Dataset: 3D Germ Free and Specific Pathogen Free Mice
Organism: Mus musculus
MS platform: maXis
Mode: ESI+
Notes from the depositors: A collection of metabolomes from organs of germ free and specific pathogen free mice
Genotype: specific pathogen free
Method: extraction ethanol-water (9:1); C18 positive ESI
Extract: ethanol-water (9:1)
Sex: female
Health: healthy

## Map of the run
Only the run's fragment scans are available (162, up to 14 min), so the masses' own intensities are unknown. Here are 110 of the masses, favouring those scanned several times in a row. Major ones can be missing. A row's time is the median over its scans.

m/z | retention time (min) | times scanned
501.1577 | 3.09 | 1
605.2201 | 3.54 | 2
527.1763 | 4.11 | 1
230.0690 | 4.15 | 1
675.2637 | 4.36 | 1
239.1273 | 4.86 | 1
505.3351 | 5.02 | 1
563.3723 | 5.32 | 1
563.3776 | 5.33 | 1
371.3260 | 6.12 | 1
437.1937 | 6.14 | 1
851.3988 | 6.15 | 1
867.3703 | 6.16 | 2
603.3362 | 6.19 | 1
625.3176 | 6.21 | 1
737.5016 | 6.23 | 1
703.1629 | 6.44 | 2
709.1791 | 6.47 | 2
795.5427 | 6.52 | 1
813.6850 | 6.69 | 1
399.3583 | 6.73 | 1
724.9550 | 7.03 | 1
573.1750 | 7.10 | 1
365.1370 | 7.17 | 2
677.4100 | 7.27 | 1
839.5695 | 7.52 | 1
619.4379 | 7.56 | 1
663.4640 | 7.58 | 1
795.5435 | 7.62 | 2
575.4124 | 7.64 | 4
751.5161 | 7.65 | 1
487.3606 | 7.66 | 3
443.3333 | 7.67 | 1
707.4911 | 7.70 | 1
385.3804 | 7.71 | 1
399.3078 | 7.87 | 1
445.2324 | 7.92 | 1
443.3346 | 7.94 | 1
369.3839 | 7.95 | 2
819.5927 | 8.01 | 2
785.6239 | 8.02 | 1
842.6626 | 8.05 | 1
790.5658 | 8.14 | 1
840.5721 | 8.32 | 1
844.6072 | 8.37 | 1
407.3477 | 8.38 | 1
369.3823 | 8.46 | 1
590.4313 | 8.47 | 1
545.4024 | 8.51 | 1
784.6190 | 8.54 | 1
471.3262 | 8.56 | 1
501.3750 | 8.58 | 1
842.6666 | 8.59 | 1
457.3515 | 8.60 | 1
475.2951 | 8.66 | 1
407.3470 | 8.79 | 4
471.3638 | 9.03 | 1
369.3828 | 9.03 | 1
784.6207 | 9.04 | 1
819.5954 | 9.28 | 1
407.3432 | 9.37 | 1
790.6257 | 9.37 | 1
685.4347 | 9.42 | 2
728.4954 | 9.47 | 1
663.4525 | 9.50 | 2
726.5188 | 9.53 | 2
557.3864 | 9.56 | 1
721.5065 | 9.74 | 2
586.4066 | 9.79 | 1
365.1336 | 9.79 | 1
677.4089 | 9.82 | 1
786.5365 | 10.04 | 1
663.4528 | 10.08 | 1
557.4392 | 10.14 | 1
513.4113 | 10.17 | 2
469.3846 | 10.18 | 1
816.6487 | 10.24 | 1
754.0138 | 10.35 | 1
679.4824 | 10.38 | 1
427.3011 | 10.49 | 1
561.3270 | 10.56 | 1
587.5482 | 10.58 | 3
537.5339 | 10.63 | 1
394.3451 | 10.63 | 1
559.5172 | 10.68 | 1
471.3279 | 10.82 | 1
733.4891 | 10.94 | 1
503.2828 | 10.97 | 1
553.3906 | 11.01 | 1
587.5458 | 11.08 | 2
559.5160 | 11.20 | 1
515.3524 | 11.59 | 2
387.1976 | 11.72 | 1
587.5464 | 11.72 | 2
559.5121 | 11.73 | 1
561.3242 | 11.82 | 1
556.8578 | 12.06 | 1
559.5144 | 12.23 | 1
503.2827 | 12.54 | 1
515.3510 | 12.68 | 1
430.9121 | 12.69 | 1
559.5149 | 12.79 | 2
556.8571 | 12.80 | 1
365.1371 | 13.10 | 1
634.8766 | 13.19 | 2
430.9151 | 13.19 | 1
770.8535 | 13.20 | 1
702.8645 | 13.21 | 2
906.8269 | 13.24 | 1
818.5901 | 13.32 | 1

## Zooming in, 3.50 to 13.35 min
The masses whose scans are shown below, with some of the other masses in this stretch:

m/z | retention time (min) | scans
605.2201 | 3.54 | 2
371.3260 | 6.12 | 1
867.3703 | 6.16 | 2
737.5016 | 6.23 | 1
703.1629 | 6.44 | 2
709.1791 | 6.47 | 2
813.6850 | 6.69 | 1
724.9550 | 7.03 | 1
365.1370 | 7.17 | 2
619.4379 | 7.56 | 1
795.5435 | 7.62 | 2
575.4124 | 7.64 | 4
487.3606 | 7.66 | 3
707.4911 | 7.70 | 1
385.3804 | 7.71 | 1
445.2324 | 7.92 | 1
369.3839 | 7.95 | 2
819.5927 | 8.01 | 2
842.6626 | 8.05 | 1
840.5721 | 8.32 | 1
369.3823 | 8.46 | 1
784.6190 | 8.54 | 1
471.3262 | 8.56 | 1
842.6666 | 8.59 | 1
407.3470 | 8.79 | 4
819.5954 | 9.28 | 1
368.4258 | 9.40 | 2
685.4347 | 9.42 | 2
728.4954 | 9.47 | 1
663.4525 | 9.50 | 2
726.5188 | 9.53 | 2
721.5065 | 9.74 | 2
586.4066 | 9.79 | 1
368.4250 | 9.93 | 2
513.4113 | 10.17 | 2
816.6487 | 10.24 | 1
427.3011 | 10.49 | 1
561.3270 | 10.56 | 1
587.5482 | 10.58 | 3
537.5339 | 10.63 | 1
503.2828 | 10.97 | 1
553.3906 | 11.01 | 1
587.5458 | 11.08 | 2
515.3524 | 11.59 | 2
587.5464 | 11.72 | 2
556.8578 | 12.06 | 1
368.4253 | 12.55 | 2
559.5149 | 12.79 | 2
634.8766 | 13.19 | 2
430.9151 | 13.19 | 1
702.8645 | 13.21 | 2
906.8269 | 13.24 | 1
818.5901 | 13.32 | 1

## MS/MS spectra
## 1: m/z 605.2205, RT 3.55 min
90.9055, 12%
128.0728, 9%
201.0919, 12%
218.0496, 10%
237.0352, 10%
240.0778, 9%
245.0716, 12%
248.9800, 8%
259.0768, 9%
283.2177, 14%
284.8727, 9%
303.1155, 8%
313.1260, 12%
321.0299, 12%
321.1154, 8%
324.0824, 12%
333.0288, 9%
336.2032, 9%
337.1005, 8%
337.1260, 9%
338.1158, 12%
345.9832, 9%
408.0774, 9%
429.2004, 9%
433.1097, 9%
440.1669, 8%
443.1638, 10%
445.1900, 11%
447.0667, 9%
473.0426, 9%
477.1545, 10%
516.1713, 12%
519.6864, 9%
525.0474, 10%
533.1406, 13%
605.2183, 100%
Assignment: Ion formula probably C28H38NaO13+. This ion alone may not settle the call.

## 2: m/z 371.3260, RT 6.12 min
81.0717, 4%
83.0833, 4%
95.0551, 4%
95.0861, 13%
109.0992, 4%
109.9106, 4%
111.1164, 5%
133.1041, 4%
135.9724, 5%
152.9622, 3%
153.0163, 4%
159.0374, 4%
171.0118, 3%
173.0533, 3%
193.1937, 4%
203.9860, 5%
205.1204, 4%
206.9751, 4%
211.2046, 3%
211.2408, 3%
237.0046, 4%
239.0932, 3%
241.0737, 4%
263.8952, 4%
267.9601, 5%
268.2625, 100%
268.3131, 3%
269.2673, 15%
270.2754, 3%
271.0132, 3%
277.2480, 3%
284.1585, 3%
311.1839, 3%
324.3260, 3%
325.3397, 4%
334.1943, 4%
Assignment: Composition C21H43N2O3+; not identified further. Confidence 0.99.
Peaks: m/z 95.0861 C7H11+ | m/z 111.1164 C8H15+ | m/z 268.2625 C17H34NO+ loss of C4H9NO2

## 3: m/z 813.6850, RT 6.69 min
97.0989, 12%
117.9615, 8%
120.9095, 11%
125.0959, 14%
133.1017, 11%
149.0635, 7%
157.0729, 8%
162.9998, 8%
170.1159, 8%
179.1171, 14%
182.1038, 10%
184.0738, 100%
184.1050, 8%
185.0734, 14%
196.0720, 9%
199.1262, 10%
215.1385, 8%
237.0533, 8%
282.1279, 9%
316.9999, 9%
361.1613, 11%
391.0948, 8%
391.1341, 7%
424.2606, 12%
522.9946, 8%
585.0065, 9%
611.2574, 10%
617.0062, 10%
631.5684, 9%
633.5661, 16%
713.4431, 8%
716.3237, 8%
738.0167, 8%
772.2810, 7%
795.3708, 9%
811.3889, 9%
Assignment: Lipid: SM 42:2;O2 (C47H93N2O6P, [M+H]+). Only the total of carbons and double bonds is known.
Peaks: m/z 125.0959 C8H13O+ | m/z 133.1017 C10H13+ | m/z 157.0729 C3H14N2O3P+ | m/z 179.1171 C10H15N2O+ | m/z 184.0738 C5H15NO4P+ | m/z 215.1385 C10H19N2O3+ | m/z 424.2606 C23H39NO4P+ | m/z 633.5661 C36H78N2O4P+ loss of C11H16O2

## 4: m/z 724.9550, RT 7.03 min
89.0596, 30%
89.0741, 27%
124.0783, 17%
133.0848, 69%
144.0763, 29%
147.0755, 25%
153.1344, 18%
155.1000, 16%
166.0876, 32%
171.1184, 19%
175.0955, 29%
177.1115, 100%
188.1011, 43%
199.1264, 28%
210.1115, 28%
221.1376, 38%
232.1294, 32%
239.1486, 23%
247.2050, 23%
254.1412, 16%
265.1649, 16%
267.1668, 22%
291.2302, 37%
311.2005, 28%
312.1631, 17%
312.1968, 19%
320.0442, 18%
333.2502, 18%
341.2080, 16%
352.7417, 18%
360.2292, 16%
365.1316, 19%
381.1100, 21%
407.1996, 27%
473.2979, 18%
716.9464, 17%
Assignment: By mass alone: 147.0755 C5H11N2O3+, 144.0763 C5H10N3O2+, 89.0596 C4H9O2+. Commonly read as 89.0596 (polyethylene glycol unit), though other structures fit.

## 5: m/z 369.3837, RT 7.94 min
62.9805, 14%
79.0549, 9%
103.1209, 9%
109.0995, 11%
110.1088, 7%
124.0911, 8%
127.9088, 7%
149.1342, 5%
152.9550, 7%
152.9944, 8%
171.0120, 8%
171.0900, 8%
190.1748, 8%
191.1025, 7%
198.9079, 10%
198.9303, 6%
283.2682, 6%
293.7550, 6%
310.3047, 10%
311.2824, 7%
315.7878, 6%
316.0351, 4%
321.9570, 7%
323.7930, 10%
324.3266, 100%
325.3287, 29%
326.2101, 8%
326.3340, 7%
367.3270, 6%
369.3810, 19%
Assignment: C23H49N2O+; most likely C23H48N2O as [M+H]+. No structure assigned. Confidence 0.77.
Candidates for C23H48N2O [M+H]+, with the chance of each: Stearamidopropyl dimethylamine, CCCCCCCCCCCCCCCCCC(=O)NCCCN(C)C, p=0.46 | N-[3-(dimethylamino)propyl]-16-methylheptadecanamide, CC(C)CCCCCCCCCCCCCCC(=O)NCCCN(C)C, p=0.14 | N-[1-(dimethylamino)propan-2-yl]octadecanamide, CCCCCCCCCCCCCCCCCC(=O)NC(C)CN(C)C, p=0.04 | other, p=0.36
Peaks: m/z 79.0549 C6H7+ | m/z 324.3266 C21H42NO+ loss of C2H7N | m/z 369.3810 C23H49N2O+ precursor

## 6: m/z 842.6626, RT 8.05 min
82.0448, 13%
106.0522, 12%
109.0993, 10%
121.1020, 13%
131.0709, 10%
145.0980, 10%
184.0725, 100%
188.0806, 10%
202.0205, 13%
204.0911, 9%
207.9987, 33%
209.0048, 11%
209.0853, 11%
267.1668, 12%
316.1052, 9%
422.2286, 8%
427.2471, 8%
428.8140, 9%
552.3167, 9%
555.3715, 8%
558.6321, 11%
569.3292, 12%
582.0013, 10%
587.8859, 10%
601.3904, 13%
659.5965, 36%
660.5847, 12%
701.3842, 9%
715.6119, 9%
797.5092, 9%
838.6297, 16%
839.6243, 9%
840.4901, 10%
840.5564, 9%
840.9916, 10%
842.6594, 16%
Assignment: phosphatidylcholine; PC 40:2; C48H92NO8P; [M+H]+. Sum composition; the individual chains are not resolved.
Peaks: m/z 121.1020 C9H13+ | m/z 131.0709 C6H11O3+ | m/z 184.0725 C5H15NO4P+ | m/z 422.2286 C19H37NO7P+ | m/z 659.5965 C43H79O4+ loss of C5H14NO4P | m/z 842.6594 C48H93NO8P+ precursor

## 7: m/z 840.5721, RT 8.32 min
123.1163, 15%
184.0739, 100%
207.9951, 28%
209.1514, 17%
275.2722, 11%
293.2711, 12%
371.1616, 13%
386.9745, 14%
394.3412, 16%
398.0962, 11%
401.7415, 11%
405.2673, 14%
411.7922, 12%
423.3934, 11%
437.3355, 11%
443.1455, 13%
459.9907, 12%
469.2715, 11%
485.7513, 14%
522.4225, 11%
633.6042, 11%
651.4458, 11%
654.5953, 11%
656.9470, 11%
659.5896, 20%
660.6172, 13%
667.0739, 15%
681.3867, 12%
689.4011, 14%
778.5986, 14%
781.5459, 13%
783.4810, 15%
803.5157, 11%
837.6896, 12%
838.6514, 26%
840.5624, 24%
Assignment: Ion formula probably C46H83NO10P+. Confidence 0.63.
Peaks: m/z 123.1163 C9H15+ | m/z 184.0739 C5H15NO4P+ | m/z 275.2722 C20H35+ | m/z 371.1616 C18H28O6P+ | m/z 405.2673 C27H35NO2+• | m/z 469.2715 C25H42O6P+ | m/z 522.4225 C32H59O3P+•

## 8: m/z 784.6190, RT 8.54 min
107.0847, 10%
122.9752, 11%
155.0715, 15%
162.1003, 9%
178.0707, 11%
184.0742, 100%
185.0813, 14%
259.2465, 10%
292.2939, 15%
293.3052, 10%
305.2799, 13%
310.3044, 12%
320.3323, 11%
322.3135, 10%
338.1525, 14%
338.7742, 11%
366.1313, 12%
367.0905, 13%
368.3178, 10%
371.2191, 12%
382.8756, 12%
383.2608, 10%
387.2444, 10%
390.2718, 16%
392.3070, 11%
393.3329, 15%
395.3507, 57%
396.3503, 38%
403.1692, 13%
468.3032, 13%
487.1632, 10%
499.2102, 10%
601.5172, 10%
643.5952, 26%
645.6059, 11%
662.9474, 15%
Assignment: Ion formula probably C45H87NO7P+. Confidence 0.58.
Peaks: m/z 107.0847 C8H11+ | m/z 184.0742 C5H15NO4P+ | m/z 185.0813 C9H13O4+ | m/z 320.3323 C22H42N+ | m/z 368.3178 C22H42NO3+ | m/z 371.2191 C16H36O7P+ | m/z 395.3507 C25H47O3+ | m/z 601.5172 C39H69O4+

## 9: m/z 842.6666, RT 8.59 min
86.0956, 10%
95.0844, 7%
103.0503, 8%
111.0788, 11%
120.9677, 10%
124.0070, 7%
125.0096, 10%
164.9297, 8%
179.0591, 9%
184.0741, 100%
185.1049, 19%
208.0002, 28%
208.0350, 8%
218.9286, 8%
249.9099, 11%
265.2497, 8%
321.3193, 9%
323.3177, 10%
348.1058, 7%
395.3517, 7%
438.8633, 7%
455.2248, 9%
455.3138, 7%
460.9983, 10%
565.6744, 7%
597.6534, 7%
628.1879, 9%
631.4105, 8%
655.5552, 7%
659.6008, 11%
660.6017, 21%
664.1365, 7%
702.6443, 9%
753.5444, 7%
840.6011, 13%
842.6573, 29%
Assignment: phosphatidylcholine; PC 40:2; C48H92NO8P; [M+H]+. Only the total of carbons and double bonds is known.
Peaks: m/z 86.0956 C5H12N+ | m/z 120.9677 C2H2O4P+ | m/z 184.0741 C5H15NO4P+ | m/z 208.0002 C5H7NO6P+ | m/z 395.3517 C25H47O3+ | m/z 660.6017 C39H83NO4P+ loss of C9H10O4 | m/z 842.6573 C48H93NO8P+ precursor

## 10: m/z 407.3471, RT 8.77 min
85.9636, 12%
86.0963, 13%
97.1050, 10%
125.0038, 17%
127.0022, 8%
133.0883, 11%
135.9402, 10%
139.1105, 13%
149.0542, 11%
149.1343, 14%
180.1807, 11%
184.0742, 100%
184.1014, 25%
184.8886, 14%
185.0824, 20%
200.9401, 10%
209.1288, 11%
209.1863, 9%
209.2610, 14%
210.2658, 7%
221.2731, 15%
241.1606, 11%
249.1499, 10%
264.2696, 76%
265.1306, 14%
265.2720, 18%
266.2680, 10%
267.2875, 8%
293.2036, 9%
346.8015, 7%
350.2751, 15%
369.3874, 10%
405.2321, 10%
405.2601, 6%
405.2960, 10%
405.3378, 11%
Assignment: By mass alone: 127.0022 C5H3O4+, 86.0963 C5H12N+.

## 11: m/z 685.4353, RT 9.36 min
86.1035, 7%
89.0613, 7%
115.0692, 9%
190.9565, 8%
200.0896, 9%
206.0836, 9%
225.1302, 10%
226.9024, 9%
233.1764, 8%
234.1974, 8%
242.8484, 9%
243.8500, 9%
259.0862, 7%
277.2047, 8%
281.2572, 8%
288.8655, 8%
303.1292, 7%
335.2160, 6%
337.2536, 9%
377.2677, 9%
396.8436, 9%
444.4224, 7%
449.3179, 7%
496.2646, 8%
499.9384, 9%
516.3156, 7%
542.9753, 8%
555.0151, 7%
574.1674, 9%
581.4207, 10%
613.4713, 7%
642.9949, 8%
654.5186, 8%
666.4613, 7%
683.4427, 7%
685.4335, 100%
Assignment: Composition C42H63NaO4P+; not identified further. This ion alone may not settle the call.

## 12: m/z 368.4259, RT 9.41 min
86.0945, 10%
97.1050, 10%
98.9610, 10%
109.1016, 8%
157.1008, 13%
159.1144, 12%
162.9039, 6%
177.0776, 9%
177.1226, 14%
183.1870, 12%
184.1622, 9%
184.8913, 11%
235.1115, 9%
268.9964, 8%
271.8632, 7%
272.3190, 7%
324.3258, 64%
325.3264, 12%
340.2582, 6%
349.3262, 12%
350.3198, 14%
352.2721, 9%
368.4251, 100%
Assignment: Ion formula probably C25H54N+. This scan alone may not settle the call. Some main peaks are unassigned, so the spectrum may be mixed.

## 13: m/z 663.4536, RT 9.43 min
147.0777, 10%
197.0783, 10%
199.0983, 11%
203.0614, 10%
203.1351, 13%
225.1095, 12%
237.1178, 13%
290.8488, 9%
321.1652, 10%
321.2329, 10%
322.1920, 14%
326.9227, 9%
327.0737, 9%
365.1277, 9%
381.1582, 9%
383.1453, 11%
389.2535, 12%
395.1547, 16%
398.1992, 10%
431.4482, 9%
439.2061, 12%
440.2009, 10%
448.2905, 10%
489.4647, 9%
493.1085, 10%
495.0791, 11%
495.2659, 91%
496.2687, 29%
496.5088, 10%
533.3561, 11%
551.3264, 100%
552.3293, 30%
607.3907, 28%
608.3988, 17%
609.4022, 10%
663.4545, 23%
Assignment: [M+H]+ of C42H63O4P; best candidate, uncertain: Tris(2,4-di-tert-butylphenyl)phosphate, CC(C)(C)c1ccc(OP(=O)(Oc2ccc(C(C)(C)C)cc2C(C)(C)C)Oc2ccc(C(C)(C)C)cc2C(C)(C)C)c(C(C)(C)C)c1. Confidence 0.52. Class: Organic phosphoric acids and derivatives.
Candidates for C42H63O4P [M+H]+, with the chance of each: Tris(2,4-di-tert-butylphenyl)phosphate, CC(C)(C)c1ccc(OP(=O)(Oc2ccc(C(C)(C)C)cc2C(C)(C)C)Oc2ccc(C(C)(C)C)cc2C(C)(C)C)c(C(C)(C)C)c1, p=0.52 | tris(2,6-ditert-butylphenyl) phosphate, CC(C)(C)c1cccc(C(C)(C)C)c1OP(=O)(Oc1c(C(C)(C)C)cccc1C(C)(C)C)Oc1c(C(C)(C)C)cccc1C(C)(C)C, p=0.05 | tris(2,5-ditert-butylphenyl) phosphate, CC(C)(C)c1ccc(C(C)(C)C)c(OP(=O)(Oc2cc(C(C)(C)C)ccc2C(C)(C)C)Oc2cc(C(C)(C)C)ccc2C(C)(C)C)c1, p=0.03 | other, p=0.40
Peaks: m/z 321.1652 C25H21+ | m/z 398.1992 C24H31O3P+• | m/z 495.2659 C30H40O4P+ loss of C12H24 | m/z 551.3264 C34H48O4P+ loss of C8H16 | m/z 607.3907 C38H56O4P+ loss of C4H8 | m/z 608.3988 C38H57O4P+• | m/z 663.4545 C42H64O4P+ precursor

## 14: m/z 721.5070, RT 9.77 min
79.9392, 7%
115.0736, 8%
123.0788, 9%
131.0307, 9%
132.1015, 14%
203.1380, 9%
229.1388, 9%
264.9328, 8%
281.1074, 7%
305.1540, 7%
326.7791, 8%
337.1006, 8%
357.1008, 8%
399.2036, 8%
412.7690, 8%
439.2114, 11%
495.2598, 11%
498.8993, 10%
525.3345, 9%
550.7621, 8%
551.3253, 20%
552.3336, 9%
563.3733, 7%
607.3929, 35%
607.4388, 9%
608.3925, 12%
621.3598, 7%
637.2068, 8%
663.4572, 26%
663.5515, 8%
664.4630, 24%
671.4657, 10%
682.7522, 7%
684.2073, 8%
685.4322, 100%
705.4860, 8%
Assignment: Ion formula probably C44H70N2O4P+. This ion alone may not settle the call. Some main peaks are unassigned, so the spectrum may be mixed.

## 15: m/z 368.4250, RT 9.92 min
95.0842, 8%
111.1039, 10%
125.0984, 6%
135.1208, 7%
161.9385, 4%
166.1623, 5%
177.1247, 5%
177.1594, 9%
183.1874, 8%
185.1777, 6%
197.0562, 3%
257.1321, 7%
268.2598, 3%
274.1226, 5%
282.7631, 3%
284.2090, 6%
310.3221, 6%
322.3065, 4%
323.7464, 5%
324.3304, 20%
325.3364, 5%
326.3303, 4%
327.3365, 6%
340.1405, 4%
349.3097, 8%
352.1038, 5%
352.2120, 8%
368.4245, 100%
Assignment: Ion formula probably C25H54N+. This scan alone may not settle the call.

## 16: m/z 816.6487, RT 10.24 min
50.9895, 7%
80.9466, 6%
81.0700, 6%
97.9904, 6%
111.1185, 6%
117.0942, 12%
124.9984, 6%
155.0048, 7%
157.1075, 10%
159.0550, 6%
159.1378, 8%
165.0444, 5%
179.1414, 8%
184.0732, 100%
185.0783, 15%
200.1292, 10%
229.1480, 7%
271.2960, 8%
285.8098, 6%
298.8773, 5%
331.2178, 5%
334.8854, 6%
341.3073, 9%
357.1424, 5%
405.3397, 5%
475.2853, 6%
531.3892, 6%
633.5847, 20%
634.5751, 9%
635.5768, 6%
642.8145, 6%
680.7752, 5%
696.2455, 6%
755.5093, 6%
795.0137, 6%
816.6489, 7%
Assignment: Fragments are those of a phosphatidylcholine. Mass fits PC 38:1, C46H90NO8P, as [M+H]+.
Peaks: m/z 81.0700 C6H9+ | m/z 159.1378 C9H19O2+ | m/z 184.0732 C5H15NO4P+ | m/z 200.1292 C10H18NO3+ | m/z 634.5751 C40H76NO4+ loss of C6H15O4P | m/z 816.6489 C46H91NO8P+ precursor

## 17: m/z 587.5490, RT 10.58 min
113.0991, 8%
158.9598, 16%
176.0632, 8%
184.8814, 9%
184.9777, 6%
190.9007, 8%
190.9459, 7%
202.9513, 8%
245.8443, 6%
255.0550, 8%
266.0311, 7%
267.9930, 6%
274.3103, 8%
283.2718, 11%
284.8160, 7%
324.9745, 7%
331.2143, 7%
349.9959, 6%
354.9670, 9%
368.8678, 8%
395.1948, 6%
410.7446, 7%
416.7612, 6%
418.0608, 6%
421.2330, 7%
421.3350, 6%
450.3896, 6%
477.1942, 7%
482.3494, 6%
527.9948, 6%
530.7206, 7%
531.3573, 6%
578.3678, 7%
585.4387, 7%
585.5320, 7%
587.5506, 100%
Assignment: Ion formula probably C36H72N2NaO2+. This ion alone may not settle the call.

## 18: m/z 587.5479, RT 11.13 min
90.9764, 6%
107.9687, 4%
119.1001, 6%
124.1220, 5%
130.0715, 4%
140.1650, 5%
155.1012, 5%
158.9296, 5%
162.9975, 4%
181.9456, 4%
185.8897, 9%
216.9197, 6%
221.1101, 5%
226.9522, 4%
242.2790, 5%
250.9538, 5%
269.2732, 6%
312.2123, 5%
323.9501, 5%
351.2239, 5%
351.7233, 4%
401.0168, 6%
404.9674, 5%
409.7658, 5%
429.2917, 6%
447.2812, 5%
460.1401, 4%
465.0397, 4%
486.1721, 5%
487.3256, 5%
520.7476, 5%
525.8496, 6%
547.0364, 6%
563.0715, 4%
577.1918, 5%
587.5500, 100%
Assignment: Ion formula probably C36H72N2NaO2+. This ion alone may not settle the call.

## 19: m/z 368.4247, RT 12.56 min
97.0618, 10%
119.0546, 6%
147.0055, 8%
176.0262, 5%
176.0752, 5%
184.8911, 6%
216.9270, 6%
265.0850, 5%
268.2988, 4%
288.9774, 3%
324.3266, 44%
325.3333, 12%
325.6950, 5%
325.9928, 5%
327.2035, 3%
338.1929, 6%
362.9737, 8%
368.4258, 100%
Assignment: Ion formula probably C25H54N+. This scan alone may not settle the call.

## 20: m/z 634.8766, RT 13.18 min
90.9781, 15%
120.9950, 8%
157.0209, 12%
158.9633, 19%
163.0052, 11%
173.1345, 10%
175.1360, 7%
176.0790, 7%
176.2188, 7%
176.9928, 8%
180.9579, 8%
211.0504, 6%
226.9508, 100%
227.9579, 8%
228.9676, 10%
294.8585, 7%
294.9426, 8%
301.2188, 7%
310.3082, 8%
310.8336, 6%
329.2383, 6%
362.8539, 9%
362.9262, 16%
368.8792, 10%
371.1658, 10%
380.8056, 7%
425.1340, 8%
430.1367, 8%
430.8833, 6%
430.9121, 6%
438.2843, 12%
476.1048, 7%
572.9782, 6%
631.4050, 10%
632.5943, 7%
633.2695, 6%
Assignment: Reads as salt cluster ion. This scan alone may not settle the call. Confidence 0.78.

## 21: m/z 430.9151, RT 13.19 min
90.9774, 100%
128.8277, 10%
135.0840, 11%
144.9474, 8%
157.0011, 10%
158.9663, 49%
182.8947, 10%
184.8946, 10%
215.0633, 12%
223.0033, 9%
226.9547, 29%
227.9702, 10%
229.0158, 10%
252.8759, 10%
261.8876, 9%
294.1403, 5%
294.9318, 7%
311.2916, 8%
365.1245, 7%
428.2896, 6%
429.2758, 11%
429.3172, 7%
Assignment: Reads as salt cluster ion. Confidence 0.80.

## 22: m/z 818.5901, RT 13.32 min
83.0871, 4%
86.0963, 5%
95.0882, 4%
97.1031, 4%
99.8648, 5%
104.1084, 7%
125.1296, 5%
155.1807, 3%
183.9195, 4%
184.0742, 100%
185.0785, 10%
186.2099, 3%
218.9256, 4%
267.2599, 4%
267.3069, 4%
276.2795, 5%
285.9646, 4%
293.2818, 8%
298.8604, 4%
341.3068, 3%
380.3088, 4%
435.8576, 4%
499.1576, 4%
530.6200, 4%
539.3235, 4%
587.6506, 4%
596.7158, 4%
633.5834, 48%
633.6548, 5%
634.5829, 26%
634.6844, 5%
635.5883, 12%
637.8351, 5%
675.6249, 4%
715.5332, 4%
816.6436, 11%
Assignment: PS 38:1, C44H84NO10P, [M+H]+; phosphatidylserine by its class-specific fragments. Only the total of carbons and double bonds is known.
Peaks: m/z 633.5834 C41H77O4+ loss of C3H8NO6P | m/z 633.6548 C43H85O2+ loss of CNO8P

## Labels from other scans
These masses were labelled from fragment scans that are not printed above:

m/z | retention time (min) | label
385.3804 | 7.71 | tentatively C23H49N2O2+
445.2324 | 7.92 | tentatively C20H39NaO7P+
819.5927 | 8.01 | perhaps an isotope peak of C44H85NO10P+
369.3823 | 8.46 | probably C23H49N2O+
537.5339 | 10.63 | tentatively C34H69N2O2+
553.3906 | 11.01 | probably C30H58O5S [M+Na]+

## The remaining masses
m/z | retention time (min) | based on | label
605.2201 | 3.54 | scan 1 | tentatively C28H38NaO13+
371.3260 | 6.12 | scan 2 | C21H43N2O3+
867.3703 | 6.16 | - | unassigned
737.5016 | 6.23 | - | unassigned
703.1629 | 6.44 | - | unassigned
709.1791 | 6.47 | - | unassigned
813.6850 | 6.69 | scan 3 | SM 42:2;O2, C47H93N2O6P [M+H]+
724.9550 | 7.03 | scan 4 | unassigned
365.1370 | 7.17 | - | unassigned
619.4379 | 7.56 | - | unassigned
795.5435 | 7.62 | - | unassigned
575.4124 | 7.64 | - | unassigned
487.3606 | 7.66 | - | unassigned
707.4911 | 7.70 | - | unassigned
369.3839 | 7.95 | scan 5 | probably C23H48N2O [M+H]+
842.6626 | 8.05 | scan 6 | PC 40:2, C48H92NO8P [M+H]+
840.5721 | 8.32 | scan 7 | tentatively C46H83NO10P+
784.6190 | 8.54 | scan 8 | tentatively C45H87NO7P+
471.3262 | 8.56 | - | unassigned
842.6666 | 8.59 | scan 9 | PC 40:2, C48H92NO8P [M+H]+
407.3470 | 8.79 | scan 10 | unassigned
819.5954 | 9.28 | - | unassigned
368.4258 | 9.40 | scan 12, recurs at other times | tentatively C25H54N+ (the spectrum may be mixed) (perhaps background, or a peak's tail)
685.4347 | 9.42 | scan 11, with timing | probably [M+Na]+ of the molecule that gives 663.4525 (tentatively Tris(2,4-di-tert-butylphenyl)phosphate), usually a lab contaminant
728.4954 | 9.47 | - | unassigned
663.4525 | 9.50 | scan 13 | tentatively Tris(2,4-di-tert-butylphenyl)phosphate, C42H63O4P [M+H]+, usually a lab contaminant
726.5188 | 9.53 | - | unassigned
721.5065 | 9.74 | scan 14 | tentatively C44H70N2O4P+ (the spectrum may be mixed)
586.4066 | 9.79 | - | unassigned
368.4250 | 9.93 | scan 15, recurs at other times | tentatively C25H54N+ (perhaps background, or a peak's tail)
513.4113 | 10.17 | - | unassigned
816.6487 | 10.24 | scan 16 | PC 38:1, C46H90NO8P [M+H]+
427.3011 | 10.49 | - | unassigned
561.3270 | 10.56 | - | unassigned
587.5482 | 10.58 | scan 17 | tentatively C36H72N2NaO2+
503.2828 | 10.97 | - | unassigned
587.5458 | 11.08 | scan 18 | tentatively C36H72N2NaO2+
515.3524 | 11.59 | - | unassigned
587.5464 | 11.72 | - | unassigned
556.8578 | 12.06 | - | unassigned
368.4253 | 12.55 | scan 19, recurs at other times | tentatively C25H54N+ (perhaps background, or a peak's tail)
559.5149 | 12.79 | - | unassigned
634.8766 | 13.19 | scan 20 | probably a salt cluster ion
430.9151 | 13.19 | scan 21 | probably a salt cluster ion
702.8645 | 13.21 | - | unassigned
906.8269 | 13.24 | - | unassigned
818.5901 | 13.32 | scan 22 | PS 38:1, C44H84NO10P [M+H]+

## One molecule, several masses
- At 9.50 min, 2 masses probably come from one molecule, tentatively Tris(2,4-di-tert-butylphenyl)phosphate (C42H63O4P), usually a lab contaminant: 663.4525 [M+H]+ and 685.4347 [M+Na]+.